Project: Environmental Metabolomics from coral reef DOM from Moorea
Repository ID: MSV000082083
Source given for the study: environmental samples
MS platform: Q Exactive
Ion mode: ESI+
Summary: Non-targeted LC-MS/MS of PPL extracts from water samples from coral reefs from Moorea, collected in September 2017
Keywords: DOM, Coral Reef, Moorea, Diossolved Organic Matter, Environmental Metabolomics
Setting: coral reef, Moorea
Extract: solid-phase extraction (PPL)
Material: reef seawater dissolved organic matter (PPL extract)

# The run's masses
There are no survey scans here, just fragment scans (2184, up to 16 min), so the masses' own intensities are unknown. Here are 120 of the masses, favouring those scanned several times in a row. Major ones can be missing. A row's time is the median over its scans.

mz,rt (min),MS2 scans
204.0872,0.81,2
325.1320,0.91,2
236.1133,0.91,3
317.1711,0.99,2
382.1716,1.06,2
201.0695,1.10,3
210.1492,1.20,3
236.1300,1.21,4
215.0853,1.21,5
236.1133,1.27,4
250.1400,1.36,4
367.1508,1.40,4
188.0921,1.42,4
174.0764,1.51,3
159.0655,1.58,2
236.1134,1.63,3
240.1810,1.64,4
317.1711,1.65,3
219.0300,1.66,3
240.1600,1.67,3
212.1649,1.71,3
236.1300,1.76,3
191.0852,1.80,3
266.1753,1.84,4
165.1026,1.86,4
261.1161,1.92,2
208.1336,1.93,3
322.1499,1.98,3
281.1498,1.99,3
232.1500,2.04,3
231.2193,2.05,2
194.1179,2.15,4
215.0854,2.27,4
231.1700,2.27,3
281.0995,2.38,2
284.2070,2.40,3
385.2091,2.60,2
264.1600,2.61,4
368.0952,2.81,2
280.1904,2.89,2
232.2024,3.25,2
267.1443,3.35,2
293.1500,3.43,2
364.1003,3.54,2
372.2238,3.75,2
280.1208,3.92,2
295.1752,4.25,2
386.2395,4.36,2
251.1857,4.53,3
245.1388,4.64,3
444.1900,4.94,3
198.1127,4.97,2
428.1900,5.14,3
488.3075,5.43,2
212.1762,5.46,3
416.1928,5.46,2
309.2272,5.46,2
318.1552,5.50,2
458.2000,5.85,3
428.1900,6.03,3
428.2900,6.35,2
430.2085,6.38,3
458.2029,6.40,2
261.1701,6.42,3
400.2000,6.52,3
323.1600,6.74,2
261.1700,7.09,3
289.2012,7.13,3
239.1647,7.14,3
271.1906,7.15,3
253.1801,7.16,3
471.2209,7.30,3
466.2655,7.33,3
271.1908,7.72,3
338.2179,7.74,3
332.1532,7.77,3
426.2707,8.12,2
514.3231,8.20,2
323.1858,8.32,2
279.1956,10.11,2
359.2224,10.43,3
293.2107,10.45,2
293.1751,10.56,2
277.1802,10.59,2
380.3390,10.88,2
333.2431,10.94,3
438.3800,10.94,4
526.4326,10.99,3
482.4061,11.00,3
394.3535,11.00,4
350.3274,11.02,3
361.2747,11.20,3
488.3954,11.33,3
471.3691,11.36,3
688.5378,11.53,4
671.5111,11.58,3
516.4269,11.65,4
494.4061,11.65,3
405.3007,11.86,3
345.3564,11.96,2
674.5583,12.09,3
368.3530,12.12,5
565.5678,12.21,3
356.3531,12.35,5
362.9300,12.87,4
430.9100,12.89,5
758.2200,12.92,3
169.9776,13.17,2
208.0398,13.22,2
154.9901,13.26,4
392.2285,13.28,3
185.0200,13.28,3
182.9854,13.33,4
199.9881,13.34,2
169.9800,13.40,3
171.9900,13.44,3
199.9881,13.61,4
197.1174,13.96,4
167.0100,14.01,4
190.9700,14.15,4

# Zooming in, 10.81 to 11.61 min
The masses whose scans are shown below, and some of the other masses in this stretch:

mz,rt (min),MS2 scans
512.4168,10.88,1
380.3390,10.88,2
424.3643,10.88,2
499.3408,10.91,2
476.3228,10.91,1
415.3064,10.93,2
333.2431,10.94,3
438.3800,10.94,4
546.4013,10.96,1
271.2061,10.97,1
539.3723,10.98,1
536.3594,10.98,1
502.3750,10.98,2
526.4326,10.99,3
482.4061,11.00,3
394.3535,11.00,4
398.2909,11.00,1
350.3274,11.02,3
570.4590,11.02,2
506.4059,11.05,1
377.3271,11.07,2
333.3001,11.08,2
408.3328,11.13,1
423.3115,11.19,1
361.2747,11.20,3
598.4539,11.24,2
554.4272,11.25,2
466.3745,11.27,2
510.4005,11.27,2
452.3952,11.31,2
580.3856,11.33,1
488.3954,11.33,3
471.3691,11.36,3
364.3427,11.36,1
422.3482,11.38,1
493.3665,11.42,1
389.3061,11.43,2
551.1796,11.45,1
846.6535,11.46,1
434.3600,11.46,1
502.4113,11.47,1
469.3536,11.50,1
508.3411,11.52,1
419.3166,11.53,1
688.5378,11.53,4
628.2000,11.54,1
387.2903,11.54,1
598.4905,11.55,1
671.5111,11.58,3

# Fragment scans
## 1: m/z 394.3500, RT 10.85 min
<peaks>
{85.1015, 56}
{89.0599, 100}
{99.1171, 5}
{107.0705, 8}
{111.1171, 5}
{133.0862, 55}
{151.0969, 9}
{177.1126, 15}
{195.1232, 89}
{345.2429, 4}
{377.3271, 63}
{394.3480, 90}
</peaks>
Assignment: Fragments with one fitting formula: 151.0969 C6H15O4+, 133.0862 C6H13O3+, 107.0705 C4H11O3+, 89.0599 C4H9O2+, 85.1015 C6H13+. Commonly read as 133.0862 (polyethylene glycol unit), 89.0599 (polyethylene glycol unit), though other structures fit. No confident formula. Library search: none.

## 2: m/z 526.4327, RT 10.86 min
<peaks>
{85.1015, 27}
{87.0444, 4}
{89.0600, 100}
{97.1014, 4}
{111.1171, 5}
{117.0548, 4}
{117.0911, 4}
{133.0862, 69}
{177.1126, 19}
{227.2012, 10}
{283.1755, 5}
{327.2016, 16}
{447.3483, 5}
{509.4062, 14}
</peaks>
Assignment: C27H60NO8+; most likely C27H56O8 as [M+NH4]+. No structure assigned. Class: Organooxygen compounds.
Candidates for C27H56O8 [M+NH4]+, with the chance of each:
- CCCCCCCCCCCCCOCCOCCOCCOCCOCCOCCOCCO 0.19
- CCCCCCCCCCCC(C)OCCOCCOCCOCCOCCOCCOCCO (in silico) 0.10
- not listed 0.71
Assigned peaks:
- 85.1015: C6H13+
- 87.0444: C4H7O2+
- 97.1014: C7H13+
- 111.1171: C8H15+
- 117.0548: C5H9O3+
- 117.0911: C6H13O2+
- 227.2012: C14H27O2+
- 283.1755: C12H27O7+
- 327.2016: C14H31O8+
- 509.4062: C27H57O8+

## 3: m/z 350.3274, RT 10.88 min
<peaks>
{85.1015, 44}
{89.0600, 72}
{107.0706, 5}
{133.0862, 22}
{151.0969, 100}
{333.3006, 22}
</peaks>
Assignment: [M+NH4]+ of C19H40O4; a weak lead is 2-[2-(2-tridecoxyethoxy)ethoxy]ethanol, CCCCCCCCCCCCCOCCOCCOCCO or something close to it. Class: Organooxygen compounds.
Assigned peaks:
- 85.1015: C6H13+
- 107.0706: C4H11O3+
- 151.0969: C6H15O4+
- 333.3006: C19H41O4+

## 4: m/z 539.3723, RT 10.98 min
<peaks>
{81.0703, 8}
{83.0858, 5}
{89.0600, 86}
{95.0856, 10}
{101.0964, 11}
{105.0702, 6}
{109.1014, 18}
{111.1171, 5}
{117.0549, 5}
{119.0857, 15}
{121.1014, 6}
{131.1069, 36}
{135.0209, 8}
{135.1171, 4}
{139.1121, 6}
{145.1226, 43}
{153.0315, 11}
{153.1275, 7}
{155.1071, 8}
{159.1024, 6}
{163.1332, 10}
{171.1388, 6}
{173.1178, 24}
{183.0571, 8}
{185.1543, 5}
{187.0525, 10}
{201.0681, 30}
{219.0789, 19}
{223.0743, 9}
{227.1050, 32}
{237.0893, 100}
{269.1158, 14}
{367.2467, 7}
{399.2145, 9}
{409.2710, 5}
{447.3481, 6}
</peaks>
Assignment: Fragments with one fitting formula: 173.1178 C9H17O3+, 171.1388 C10H19O2+, 163.1332 C8H19O3+, 159.1024 C8H15O3+, 155.1071 C9H15O2+, 153.1275 C10H17O+, 145.1226 C8H17O2+, 139.1121 C9H15O+, 131.1069 C7H15O2+, 121.1014 C9H13+, 119.0857 C9H11+, 117.0549 C5H9O3+, 111.1171 C8H15+, 109.1014 C8H13+, 105.0702 C8H9+, 101.0964 C6H13O+, 95.0856 C7H11+, 89.0600 C4H9O2+, 83.0858 C6H11+, 81.0703 C6H9+. Commonly read as 89.0600 (polyethylene glycol unit), though other structures fit. Ranked ion formulas (unconfirmed): C27H56O8P+ 0.18. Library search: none.

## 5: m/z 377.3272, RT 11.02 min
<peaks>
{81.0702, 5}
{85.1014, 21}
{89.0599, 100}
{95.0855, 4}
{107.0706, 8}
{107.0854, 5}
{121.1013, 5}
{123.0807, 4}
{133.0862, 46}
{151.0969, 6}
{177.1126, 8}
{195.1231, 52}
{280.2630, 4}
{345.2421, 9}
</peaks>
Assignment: [M+H]+ of C21H44O5; a weak lead is 2-[2-[2-(2-tridecoxyethoxy)ethoxy]ethoxy]ethanol, CCCCCCCCCCCCCOCCOCCOCCOCCO or something close to it. Class: Organooxygen compounds.
Assigned peaks:
- 81.0702: C6H9+
- 85.1014: C6H13+
- 95.0855: C7H11+
- 107.0706: C4H11O3+
- 107.0854: C8H11+
- 121.1013: C9H13+
- 123.0807: C8H11O+
- 151.0969: C6H15O4+
- 195.1231: C8H19O5+

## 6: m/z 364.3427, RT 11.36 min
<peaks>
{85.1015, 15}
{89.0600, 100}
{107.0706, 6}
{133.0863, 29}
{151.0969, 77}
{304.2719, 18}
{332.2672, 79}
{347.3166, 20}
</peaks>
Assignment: C20H46NO4+; most likely C20H42O4 as [M+NH4]+. No structure assigned. Class: Organooxygen compounds.
Candidates for C20H42O4 [M+NH4]+, with the chance of each:
- 2-[2-(2-tetradecoxyethoxy)ethoxy]ethanol, CCCCCCCCCCCCCCOCCOCCOCCO 0.46
- 2-[2-(2-tetradecan-2-yloxyethoxy)ethoxy]ethanol, CCCCCCCCCCCCC(C)OCCOCCOCCO 0.09
- not listed 0.45
Assigned peaks:
- 85.1015: C6H13+
- 107.0706: C4H11O3+
- 151.0969: C6H15O4+
- 347.3166: C20H43O4+

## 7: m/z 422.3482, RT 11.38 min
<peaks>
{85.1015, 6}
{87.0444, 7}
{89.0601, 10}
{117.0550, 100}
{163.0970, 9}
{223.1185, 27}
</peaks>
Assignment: [M+NH4]+ of C22H44O6; a weak lead is methyl 2-[2-[2-(2-tridecoxyethoxy)ethoxy]ethoxy]acetate, CCCCCCCCCCCCCOCCOCCOCCOCC(=O)OC or something close to it. Class: Carboxylic acids and derivatives.
Assigned peaks:
- 85.1015: C6H13+
- 87.0444: C4H7O2+
- 117.0550: C5H9O3+
- 163.0970: C7H15O4+
- 223.1185: C9H19O6+

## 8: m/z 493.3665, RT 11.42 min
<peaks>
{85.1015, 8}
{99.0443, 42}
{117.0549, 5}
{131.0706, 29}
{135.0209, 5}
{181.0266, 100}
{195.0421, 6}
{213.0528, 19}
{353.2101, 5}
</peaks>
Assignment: Ranked ion formulas (unconfirmed): C26H54O6P+ 0.80. Top candidate: [M+H]+ of C26H53O6P. If C26H54O6P+: assigned product ions: 353.2101 C16H34O6P+, 213.0528 C6H14O6P+, 195.0421 C6H12O5P+, 181.0266 C5H10O5P+, 135.0209 C4H8O3P+, 131.0706 C6H11O3+, 117.0549 C5H9O3+, 99.0443 C5H7O2+, 85.1015 C6H13+. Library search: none.

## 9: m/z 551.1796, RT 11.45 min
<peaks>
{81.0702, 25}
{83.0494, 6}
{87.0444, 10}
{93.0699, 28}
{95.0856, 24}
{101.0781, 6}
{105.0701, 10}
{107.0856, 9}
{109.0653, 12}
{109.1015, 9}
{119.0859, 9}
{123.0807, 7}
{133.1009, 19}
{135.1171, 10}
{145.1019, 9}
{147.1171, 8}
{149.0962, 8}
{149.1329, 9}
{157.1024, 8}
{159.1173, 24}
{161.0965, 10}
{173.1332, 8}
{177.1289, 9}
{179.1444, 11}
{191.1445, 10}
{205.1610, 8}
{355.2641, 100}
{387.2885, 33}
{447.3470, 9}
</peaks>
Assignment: Fragments with one fitting formula: 173.1332 C13H17+, 159.1173 C12H15+, 149.1329 C11H17+, 149.0962 C10H13O+, 147.1171 C11H15+, 145.1019 C11H13+, 135.1171 C10H15+, 133.1009 C10H13+, 123.0807 C8H11O+, 119.0859 C9H11+, 109.1015 C8H13+, 109.0653 C7H9O+, 107.0856 C8H11+, 105.0701 C8H9+, 95.0856 C7H11+, 93.0699 C7H9+, 87.0444 C4H7O2+, 83.0494 C5H7O+, 81.0702 C6H9+. No confident formula. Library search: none.

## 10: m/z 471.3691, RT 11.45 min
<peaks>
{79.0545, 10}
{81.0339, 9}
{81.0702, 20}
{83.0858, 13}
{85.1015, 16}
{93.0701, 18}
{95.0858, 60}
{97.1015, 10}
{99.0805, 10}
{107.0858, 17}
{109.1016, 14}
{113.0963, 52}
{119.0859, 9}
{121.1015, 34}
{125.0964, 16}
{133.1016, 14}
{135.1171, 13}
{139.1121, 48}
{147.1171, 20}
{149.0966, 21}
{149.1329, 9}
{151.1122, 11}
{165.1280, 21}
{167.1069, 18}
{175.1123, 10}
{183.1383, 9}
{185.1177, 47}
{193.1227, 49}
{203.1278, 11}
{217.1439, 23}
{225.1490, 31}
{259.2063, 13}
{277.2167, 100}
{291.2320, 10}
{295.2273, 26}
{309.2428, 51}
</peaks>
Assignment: Ranked ion formulas (unconfirmed): C27H51O6+ 0.82. Top candidate: [M+H]+ of C27H50O6. If C27H51O6+: fragments: 309.2428 C19H33O3+, 295.2273 C18H31O3+, 259.2063 C18H27O+, 225.1490 C13H21O3+, 217.1439 C11H21O4+, 203.1278 C10H19O4+, 193.1227 C12H17O2+, 185.1177 C10H17O3+, 183.1383 C11H19O2+, 175.1123 C12H15O+, 167.1069 C10H15O2+, 165.1280 C11H17O+, 151.1122 C10H15O+, 149.1329 C11H17+, 149.0966 C10H13O+, 147.1171 C11H15+, 139.1121 C9H15O+, 135.1171 C10H15+, 133.1016 C10H13+, 125.0964 C8H13O+, 121.1015 C9H13+, 119.0859 C9H11+, 113.0963 C7H13O+, 109.1016 C8H13+, 107.0858 C8H11+, 99.0805 C6H11O+, 97.1015 C7H13+, 95.0858 C7H11+, 93.0701 C7H9+, 85.1015 C6H13+, 83.0858 C6H11+, 81.0702 C6H9+, 81.0339 C5H5O+, 79.0545 C6H7+. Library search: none.

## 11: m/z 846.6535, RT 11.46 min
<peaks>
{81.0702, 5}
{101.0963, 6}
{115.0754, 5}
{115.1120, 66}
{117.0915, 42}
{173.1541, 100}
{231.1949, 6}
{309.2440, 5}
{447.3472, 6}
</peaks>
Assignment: C43H92NO14+; most likely C43H88O14 as [M+NH4]+. No structure assigned. Class: Organooxygen compounds.
Candidates for C43H88O14 [M+NH4]+, with the chance of each:
- CCCCOCC(C)OCC(C)OCC(C)OCC(C)OCC(C)OCC(C)OCC(C)OCC(C)OCC(C)OCC(C)OCC(C)OCC(C)OCC(C)O (in silico) 0.17
- CCCCOC(C)COC(C)COC(C)COC(C)COC(C)COC(C)COC(C)COC(C)COC(C)COC(C)COC(C)COC(C)COC(C)CO 0.09
- not listed 0.74
Assigned peaks:
- 81.0702: C6H9+
- 101.0963: C6H13O+
- 115.0754: C6H11O2+
- 115.1120: C7H15O+
- 117.0915: C6H13O2+
- 173.1541: C10H21O2+
- 231.1949: C13H27O3+
- 309.2440: C19H33O3+
- 447.3472: C28H47O4+

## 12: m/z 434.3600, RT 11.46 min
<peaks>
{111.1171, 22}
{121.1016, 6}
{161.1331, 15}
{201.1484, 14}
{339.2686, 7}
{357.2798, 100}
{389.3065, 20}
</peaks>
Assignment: Fragments with one fitting formula: 161.1331 C12H17+, 121.1016 C9H13+, 111.1171 C8H15+. No confident formula. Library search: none.

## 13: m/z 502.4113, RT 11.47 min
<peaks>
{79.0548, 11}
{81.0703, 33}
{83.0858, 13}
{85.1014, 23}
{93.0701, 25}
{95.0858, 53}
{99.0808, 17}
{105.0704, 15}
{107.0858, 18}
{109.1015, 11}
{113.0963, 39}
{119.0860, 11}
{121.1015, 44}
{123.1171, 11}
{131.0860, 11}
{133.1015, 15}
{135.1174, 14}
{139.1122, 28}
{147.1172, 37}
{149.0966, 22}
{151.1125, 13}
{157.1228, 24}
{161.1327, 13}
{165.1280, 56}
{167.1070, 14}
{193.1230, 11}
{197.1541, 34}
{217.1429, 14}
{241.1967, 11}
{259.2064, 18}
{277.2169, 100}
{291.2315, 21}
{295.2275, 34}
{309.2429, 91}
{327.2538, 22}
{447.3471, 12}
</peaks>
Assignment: Best ion formula, uncertain: C28H56NO6+. This ion alone may not settle the call.
Assigned peaks:
- 79.0548: C6H7+
- 81.0703: C6H9+
- 83.0858: C6H11+
- 85.1014: C6H13+
- 93.0701: C7H9+
- 95.0858: C7H11+
- 99.0808: C6H11O+
- 105.0704: C8H9+
- 107.0858: C8H11+
- 109.1015: C8H13+
- 113.0963: C7H13O+
- 119.0860: C9H11+
- 121.1015: C9H13+
- 123.1171: C9H15+
- 131.0860: C10H11+
- 133.1015: C10H13+
- 135.1174: C10H15+
- 139.1122: C9H15O+
- 147.1172: C11H15+
- 149.0966: C10H13O+
- 151.1125: C10H15O+
- 157.1228: C9H17O2+
- 161.1327: C12H17+
- 165.1280: C11H17O+
- 167.1070: C10H15O2+
- 193.1230: C12H17O2+
- 197.1541: C12H21O2+
- 217.1429: C11H21O4+
- 259.2064: C18H27O+
- 327.2538: C19H35O4+

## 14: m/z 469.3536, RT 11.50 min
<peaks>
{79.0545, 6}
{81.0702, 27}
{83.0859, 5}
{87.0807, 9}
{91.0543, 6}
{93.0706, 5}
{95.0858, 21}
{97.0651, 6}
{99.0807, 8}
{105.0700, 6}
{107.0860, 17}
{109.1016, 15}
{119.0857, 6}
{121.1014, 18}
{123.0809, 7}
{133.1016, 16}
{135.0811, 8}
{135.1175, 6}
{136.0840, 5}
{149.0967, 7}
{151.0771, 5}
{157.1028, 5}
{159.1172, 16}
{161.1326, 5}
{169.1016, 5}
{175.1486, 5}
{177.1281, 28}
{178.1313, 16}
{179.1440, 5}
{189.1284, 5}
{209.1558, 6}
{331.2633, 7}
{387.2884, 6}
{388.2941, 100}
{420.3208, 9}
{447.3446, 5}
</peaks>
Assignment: Best ion formula, uncertain: C27H49O6+. This ion alone may not settle the call.
Assigned peaks:
- 79.0545: C6H7+
- 81.0702: C6H9+
- 83.0859: C6H11+
- 87.0807: C5H11O+
- 91.0543: C7H7+
- 93.0706: C7H9+
- 95.0858: C7H11+
- 97.0651: C6H9O+
- 99.0807: C6H11O+
- 105.0700: C8H9+
- 107.0860: C8H11+
- 109.1016: C8H13+
- 119.0857: C9H11+
- 121.1014: C9H13+
- 123.0809: C8H11O+
- 133.1016: C10H13+
- 135.0811: C9H11O+
- 135.1175: C10H15+
- 149.0967: C10H13O+
- 159.1172: C12H15+
- 161.1326: C12H17+
- 169.1016: C13H13+
- 175.1486: C13H19+
- 177.1281: C12H17O+
- 179.1440: C12H19O+
- 189.1284: C13H17O+
- 387.2884: C25H39O3+

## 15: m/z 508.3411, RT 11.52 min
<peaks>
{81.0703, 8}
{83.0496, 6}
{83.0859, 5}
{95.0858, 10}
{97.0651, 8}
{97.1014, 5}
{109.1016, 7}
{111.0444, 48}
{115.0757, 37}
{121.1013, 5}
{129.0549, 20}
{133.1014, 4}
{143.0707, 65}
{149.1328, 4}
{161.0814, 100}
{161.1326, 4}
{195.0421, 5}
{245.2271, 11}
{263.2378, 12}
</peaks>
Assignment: Ranked ion formulas (unconfirmed): C25H51NO7P+ 0.60. Top candidate: [M+H]+ of C25H50NO7P. If C25H51NO7P+: assigned product ions: 263.2378 C18H31O+, 245.2271 C18H29+, 195.0421 C6H12O5P+, 161.1326 C12H17+, 161.0814 C7H13O4+, 149.1328 C11H17+, 143.0707 C7H11O3+, 133.1014 C10H13+, 129.0549 C6H9O3+, 121.1013 C9H13+, 115.0757 C6H11O2+, 111.0444 C6H7O2+, 109.1016 C8H13+, 97.1014 C7H13+, 97.0651 C6H9O+, 95.0858 C7H11+, 83.0859 C6H11+, 83.0496 C5H7O+, 81.0703 C6H9+. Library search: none.

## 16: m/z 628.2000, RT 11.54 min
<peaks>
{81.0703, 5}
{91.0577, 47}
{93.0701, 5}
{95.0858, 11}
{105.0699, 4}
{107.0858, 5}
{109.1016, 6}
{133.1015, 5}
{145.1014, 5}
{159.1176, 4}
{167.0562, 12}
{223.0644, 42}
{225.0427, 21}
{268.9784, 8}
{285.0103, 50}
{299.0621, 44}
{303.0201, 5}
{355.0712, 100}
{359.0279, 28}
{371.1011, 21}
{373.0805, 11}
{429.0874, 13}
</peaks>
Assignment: Likely siloxane background ion.

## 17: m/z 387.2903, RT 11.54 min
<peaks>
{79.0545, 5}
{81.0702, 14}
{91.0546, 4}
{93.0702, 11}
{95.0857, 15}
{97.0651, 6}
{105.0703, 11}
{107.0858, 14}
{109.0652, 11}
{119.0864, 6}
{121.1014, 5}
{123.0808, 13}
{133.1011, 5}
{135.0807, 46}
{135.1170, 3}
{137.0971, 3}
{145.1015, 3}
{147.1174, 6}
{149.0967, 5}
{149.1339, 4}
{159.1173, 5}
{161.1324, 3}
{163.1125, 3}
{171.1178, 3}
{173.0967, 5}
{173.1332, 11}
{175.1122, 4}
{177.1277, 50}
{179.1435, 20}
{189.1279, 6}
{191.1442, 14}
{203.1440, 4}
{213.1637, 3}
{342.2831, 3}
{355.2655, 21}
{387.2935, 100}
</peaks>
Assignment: Fragments with one fitting formula: 173.1332 C13H17+, 171.1178 C13H15+, 163.1125 C11H15O+, 161.1324 C12H17+, 159.1173 C12H15+, 149.0967 C10H13O+, 147.1174 C11H15+, 145.1015 C11H13+, 135.1170 C10H15+, 135.0807 C9H11O+, 133.1011 C10H13+, 123.0808 C8H11O+, 121.1014 C9H13+, 119.0864 C9H11+, 109.0652 C7H9O+, 107.0858 C8H11+, 105.0703 C8H9+, 97.0651 C6H9O+, 95.0857 C7H11+, 93.0702 C7H9+, 91.0546 C7H7+, 81.0702 C6H9+, 79.0545 C6H7+. No confident formula. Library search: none.

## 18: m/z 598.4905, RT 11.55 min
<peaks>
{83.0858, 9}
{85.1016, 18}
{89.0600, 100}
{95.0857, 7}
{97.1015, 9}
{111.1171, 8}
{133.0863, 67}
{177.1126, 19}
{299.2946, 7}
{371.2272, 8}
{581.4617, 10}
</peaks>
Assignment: [M+NH4]+ of C31H64O9; a weak lead is CCCCCCCCCCCCCCCOCCOCCOCCOCCOCCOCCOCCOCCO or something close to it. Class: Organooxygen compounds.
Assigned peaks:
- 83.0858: C6H11+
- 85.1016: C6H13+
- 95.0857: C7H11+
- 97.1015: C7H13+
- 111.1171: C8H15+
- 299.2946: C19H39O2+
- 371.2272: C16H35O9+
- 581.4617: C31H65O9+

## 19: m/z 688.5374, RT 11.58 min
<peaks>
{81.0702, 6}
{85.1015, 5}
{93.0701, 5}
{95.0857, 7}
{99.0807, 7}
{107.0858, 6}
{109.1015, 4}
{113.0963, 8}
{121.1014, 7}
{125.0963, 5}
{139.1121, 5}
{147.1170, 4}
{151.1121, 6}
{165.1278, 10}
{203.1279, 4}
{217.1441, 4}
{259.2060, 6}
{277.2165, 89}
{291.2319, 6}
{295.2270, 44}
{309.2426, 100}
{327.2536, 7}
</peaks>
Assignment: Ranked ion formulas (unconfirmed): C38H74NO9+ 0.79. Top candidate: [M+H]+ of C38H73NO9. If C38H74NO9+: fragments: 327.2536 C19H35O4+, 309.2426 C19H33O3+, 295.2270 C18H31O3+, 291.2319 C19H31O2+, 277.2165 C18H29O2+, 259.2060 C18H27O+, 217.1441 C11H21O4+, 203.1279 C10H19O4+, 165.1278 C11H17O+, 151.1121 C10H15O+, 147.1170 C11H15+, 139.1121 C9H15O+, 125.0963 C8H13O+, 121.1014 C9H13+, 113.0963 C7H13O+, 109.1015 C8H13+, 107.0858 C8H11+, 99.0807 C6H11O+, 95.0857 C7H11+, 93.0701 C7H9+, 85.1015 C6H13+, 81.0702 C6H9+. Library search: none.

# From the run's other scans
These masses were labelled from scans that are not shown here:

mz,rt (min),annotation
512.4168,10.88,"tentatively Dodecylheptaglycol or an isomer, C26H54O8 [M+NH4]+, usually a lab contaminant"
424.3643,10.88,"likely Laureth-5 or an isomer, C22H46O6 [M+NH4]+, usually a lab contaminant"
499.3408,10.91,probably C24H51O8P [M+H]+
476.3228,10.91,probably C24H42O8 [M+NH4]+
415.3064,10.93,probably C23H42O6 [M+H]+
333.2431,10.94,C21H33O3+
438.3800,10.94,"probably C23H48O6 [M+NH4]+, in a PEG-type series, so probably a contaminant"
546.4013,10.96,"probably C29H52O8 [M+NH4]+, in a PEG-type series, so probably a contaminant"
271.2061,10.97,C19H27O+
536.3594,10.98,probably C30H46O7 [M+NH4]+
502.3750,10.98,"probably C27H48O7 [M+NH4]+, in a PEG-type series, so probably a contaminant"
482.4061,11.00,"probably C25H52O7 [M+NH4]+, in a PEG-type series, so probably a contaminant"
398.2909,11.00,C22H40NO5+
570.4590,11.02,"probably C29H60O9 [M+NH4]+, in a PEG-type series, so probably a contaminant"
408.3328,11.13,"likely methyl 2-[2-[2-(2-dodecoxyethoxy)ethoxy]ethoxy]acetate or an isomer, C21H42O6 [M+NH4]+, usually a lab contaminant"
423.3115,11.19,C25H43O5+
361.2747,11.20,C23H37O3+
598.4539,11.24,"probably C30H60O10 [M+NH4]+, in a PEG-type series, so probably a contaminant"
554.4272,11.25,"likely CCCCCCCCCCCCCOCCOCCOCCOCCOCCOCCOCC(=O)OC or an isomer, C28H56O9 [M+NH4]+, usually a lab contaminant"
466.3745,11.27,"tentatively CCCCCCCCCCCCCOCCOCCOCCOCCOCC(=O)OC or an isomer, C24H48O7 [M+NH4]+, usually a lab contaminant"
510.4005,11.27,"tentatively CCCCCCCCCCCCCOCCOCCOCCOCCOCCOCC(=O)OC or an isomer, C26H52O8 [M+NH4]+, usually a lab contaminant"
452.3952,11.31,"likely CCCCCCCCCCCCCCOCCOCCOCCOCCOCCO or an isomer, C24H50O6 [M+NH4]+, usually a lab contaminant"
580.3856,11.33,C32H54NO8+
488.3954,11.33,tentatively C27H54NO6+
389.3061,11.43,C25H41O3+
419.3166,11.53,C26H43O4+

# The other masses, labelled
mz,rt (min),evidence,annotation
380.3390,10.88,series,"probably an ethoxylated polymer, in a series 44.026 Da apart in neutral mass"
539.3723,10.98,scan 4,unlabelled
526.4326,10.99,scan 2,"probably C27H56O8 [M+NH4]+, in a PEG-type series, so probably a contaminant"
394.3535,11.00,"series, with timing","probably [M+NH4]+ of the molecule that gives 377.3271 (C21H44O5), usually a lab contaminant"
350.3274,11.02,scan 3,"tentatively 2-[2-(2-tridecoxyethoxy)ethoxy]ethanol or an isomer, C19H40O4 [M+NH4]+, usually a lab contaminant"
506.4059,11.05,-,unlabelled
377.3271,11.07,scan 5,"tentatively 2-[2-[2-(2-tridecoxyethoxy)ethoxy]ethoxy]ethanol or an isomer, C21H44O5 [M+H]+, usually a lab contaminant"
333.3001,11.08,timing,"probably [M+H]+ of the molecule that gives 350.3274 (tentatively 2-[2-(2-tridecoxyethoxy)ethoxy]ethanol or an isomer), usually a lab contaminant"
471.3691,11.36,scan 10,unlabelled
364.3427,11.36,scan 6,"probably C20H42O4 [M+NH4]+, in a PEG-type series, so probably a contaminant"
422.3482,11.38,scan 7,"tentatively methyl 2-[2-[2-(2-tridecoxyethoxy)ethoxy]ethoxy]acetate or an isomer, C22H44O6 [M+NH4]+, usually a lab contaminant"
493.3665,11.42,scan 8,unlabelled
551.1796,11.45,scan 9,unlabelled
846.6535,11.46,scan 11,probably C43H88O14 [M+NH4]+
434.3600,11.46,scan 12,unlabelled
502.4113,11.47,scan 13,tentatively C28H56NO6+
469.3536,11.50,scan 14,tentatively C27H49O6+
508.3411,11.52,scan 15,unlabelled
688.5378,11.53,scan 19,unlabelled
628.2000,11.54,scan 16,probably a siloxane background ion
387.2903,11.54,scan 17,unlabelled
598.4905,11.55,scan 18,"tentatively CCCCCCCCCCCCCCCOCCOCCOCCOCCOCCOCCOCCOCCO or an isomer, C31H64O9 [M+NH4]+, usually a lab contaminant"
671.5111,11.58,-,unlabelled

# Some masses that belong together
- At 11.02 min, 2 masses probably come from one molecule, tentatively 2-[2-(2-tridecoxyethoxy)ethoxy]ethanol or an isomer (C19H40O4), usually a lab contaminant: 350.3274 [M+NH4]+ and 333.3001 [M+H]+.
- At 11.07 min, 2 masses probably come from one molecule, tentatively 2-[2-[2-(2-tridecoxyethoxy)ethoxy]ethoxy]ethanol or an isomer (C21H44O5), usually a lab contaminant: 377.3271 [M+H]+ and 394.3535 [M+NH4]+.